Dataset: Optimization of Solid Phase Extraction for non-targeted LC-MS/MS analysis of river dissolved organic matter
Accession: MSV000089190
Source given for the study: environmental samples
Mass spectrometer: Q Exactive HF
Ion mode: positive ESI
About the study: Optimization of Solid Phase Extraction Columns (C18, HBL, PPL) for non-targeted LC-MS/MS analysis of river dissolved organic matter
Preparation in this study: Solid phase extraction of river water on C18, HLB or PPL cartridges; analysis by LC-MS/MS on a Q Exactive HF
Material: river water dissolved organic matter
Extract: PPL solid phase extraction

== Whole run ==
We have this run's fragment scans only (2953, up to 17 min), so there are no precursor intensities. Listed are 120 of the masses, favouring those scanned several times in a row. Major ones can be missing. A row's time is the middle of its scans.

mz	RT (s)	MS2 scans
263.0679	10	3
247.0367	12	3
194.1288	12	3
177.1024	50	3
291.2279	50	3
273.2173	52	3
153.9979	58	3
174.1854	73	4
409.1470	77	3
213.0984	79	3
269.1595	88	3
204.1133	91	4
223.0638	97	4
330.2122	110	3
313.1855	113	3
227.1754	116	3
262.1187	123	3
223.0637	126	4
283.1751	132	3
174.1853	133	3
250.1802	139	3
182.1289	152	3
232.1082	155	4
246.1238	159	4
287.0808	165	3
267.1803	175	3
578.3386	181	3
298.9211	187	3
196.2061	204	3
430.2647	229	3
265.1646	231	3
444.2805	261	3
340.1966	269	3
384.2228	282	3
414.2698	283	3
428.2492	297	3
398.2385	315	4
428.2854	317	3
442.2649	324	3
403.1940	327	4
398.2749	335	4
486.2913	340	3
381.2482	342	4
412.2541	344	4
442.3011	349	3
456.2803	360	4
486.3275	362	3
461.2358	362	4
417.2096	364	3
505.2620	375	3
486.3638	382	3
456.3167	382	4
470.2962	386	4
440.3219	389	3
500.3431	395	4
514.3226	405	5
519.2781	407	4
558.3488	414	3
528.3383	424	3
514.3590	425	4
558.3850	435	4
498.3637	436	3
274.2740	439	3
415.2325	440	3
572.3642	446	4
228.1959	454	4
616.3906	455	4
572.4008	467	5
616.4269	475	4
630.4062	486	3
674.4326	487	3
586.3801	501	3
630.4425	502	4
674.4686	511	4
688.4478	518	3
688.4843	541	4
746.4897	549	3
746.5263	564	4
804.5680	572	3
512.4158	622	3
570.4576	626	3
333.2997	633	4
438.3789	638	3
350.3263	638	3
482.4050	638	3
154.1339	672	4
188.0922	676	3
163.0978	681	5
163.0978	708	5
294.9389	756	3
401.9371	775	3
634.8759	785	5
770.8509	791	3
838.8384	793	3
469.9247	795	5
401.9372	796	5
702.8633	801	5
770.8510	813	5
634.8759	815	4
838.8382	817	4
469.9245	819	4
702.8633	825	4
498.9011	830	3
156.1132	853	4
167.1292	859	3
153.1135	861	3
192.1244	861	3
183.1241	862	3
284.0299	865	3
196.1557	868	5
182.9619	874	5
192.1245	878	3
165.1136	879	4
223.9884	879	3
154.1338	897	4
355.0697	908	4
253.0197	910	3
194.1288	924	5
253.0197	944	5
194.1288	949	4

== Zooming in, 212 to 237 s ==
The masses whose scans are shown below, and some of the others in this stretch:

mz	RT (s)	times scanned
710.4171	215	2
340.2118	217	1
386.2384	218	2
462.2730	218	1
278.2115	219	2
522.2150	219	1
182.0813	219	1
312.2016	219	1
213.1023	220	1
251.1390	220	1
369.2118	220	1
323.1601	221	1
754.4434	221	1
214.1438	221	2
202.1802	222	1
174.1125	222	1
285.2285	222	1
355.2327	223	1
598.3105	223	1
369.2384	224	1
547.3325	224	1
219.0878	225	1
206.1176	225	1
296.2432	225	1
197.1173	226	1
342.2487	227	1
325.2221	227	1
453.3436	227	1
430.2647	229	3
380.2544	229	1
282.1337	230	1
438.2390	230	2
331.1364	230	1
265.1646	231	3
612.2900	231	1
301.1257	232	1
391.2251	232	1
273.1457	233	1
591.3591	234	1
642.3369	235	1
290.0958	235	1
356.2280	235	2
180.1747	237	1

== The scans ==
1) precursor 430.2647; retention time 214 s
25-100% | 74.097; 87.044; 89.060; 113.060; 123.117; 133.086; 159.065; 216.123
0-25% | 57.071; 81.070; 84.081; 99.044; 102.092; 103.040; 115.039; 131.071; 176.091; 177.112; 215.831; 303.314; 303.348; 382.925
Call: Ion formula C18H40NO10+; adduct and structure open. A better scan would help confirm this.

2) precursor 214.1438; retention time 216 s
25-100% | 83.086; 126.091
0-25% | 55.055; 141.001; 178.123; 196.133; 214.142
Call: Ion formula C11H20NO3+; adduct and structure open.

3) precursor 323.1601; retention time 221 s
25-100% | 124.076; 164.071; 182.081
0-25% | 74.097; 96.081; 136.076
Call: Tentative composition C16H23N2O5+.

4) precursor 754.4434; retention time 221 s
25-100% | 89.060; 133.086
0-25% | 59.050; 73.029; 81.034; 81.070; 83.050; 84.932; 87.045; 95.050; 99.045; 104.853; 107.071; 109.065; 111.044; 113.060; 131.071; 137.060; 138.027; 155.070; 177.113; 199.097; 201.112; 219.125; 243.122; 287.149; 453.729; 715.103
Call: Ion C32H68NO18+, likely [2M+NH4]+ of C16H32O9; structure open. Another ion of the same compound would help confirm this.

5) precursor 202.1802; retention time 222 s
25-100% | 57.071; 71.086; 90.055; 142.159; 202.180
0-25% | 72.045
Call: Ion C11H24NO2+, likely [M+H]+ of C11H23NO2; structure open. Likely class: Carboxylic acids and derivatives.

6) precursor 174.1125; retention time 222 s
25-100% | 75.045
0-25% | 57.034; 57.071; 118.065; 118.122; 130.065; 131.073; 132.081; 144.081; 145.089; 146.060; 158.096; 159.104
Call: Ion formula C8H16NO3+; adduct and structure open.

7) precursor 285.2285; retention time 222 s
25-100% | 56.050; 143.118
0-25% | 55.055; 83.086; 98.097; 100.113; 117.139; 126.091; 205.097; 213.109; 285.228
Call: Tentative composition C14H29N4O2+.

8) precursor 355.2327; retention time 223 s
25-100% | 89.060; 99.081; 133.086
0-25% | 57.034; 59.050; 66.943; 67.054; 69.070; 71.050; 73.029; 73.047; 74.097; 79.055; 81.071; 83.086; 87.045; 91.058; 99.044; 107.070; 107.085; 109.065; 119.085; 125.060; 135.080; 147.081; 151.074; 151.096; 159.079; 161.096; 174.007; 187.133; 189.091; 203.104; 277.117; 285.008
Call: Ion C16H35O8+, likely [M+H]+ of C16H34O8; structure open.
Ranked candidates for C16H34O8 [M+H]+: CCC(CO)(COCCOCCO)COCCOCCOCCO (in silico) (0.11); OCCOCCOCCOCCCCOCCOCCOCCO (0.05); other (0.84)

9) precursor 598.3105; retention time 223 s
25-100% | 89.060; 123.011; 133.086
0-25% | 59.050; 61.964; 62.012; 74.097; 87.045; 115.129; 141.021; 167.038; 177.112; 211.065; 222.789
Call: Low-mass fragments fit 133.086 C6H13O3+, 89.060 C4H9O2+, 74.097 C4H12N+. Possible markers: 133.086 (polyethylene glycol unit), 89.060 (polyethylene glycol unit). No formula scored well. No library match.

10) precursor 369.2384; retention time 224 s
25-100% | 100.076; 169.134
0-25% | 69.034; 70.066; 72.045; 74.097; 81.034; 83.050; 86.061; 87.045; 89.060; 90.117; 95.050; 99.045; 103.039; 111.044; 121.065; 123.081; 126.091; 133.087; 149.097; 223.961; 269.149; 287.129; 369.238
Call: Tentative composition C19H33N2O5+.

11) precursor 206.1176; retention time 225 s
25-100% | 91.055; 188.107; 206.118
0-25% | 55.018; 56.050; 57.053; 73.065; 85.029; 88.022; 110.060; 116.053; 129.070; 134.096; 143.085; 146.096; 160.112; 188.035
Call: Ion formula C12H16NO2+; adduct and structure open.

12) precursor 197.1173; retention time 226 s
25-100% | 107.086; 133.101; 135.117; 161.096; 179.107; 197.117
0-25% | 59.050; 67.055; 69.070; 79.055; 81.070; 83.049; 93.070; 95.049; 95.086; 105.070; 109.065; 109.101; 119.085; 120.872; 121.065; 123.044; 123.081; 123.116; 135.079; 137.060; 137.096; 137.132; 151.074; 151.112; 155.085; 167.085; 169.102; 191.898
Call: Level 2: Loliolide | C11H16O3 | [M+H]+ | CC1(C)CC(O)CC2(C)OC(=O)C=C12

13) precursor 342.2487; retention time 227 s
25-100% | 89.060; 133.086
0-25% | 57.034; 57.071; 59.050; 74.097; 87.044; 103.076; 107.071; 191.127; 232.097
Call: Ion C15H36NO7+, likely [M+NH4]+ of C15H32O7; structure open.
Ranked candidates for C15H32O7 [M+NH4]+: CC(CO)OCC(C)OCC(C)OCCOCCOCCO (in silico) (0.06); CC(O)COC(C)COC(C)COCCOCCOCCO (in silico) (0.06); CCOCCOCCOCCOCCOCCOCCOC (0.06); other (0.82)

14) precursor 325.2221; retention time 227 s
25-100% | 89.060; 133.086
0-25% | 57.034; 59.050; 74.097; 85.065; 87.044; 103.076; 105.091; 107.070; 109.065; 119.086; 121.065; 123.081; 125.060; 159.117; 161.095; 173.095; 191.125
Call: Appears at about the same time as scan 13, and the two masses fit one molecule, C15H32O7, as [M+NH4]+ there and [M+H]+ here. That would make the ion C15H33O7+.
Ranked candidates for C15H32O7 [M+H]+: OCCCOCCCOCCCOCCOCCOCCO (in silico) (0.13); CC(O)COC(C)COC(C)COCCOCCOCCO (in silico) (0.07); other (0.80)

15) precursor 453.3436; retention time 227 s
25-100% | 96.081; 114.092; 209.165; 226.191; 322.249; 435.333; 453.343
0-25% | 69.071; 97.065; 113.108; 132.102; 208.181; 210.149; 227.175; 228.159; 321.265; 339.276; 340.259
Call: Ion formula C24H45N4O4+; adduct and structure open.

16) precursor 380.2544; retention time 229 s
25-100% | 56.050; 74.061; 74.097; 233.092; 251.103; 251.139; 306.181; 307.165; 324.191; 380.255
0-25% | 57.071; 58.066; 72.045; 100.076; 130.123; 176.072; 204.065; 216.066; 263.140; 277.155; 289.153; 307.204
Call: [M+H]+ of Celiprolol (C20H33N3O4); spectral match. c1c(NC(=O)N(CC)CC)ccc(OCC(O)CNC(C)(C)C)c1C(C)=O

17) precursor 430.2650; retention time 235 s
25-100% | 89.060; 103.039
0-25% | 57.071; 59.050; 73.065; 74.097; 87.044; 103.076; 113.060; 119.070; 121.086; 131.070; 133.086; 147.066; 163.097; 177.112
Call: [M+NH4]+ of C18H36O10; best candidate, uncertain: CCOC(=O)COCCOCCOCCOCCOCCOCCOCCO. Likely class: Carboxylic acids and derivatives.
Ranked candidates for C18H36O10 [M+NH4]+: CCOC(=O)COCCOCCOCCOCCOCCOCCOCCO (0.68); COC(=O)CCOCCOCCOCCOCCOCCOCCOCCO (0.05); other (0.27)

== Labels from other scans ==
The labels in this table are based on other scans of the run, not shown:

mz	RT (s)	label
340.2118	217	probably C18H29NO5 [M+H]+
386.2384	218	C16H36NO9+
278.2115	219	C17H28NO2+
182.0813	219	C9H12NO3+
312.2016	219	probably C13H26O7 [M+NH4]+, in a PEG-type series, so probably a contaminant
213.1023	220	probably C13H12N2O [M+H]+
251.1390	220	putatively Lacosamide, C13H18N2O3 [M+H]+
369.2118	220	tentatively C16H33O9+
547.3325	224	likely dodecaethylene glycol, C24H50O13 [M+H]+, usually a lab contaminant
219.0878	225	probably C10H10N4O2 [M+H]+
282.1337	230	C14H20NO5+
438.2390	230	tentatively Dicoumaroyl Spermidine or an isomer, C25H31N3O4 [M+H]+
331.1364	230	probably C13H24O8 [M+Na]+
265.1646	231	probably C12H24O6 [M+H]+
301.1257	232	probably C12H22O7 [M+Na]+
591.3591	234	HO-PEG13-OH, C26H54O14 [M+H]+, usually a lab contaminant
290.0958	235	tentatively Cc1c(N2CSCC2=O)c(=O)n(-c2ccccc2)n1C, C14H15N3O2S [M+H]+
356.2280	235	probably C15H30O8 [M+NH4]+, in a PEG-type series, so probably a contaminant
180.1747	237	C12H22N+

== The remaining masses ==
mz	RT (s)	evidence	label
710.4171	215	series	likely an ethoxylated polymer, in a series with steps of C2H4O
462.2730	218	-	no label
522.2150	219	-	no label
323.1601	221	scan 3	tentatively C16H23N2O5+
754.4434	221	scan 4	probably C16H32O9 [2M+NH4]+, in a PEG-type series, so probably a contaminant
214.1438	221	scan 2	C11H20NO3+
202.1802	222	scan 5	probably C11H23NO2 [M+H]+
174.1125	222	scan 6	C8H16NO3+
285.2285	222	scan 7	tentatively C14H29N4O2+
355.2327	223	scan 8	probably C16H34O8 [M+H]+
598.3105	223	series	likely an ethoxylated polymer, in a series with steps of C2H4O
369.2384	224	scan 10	tentatively C19H33N2O5+
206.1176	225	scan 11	C12H16NO2+
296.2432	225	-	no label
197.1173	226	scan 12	putatively Loliolide, C11H16O3 [M+H]+
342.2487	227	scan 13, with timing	probably [M+NH4]+ of the molecule that gives 325.2221 (C15H32O7)
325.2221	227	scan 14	probably C15H32O7 [M+H]+
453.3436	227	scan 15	C24H45N4O4+
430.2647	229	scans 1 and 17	tentatively CCOC(=O)COCCOCCOCCOCCOCCOCCOCCO, C18H36O10 [M+NH4]+, usually a lab contaminant
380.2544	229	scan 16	putatively Celiprolol, C20H33N3O4 [M+H]+
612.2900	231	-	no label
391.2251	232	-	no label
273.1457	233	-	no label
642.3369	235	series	likely an ethoxylated polymer, in a series with steps of C2H4O

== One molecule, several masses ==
- At 227 s, 2 masses probably come from one molecule, C15H32O7: 325.2221 [M+H]+ and 342.2487 [M+NH4]+.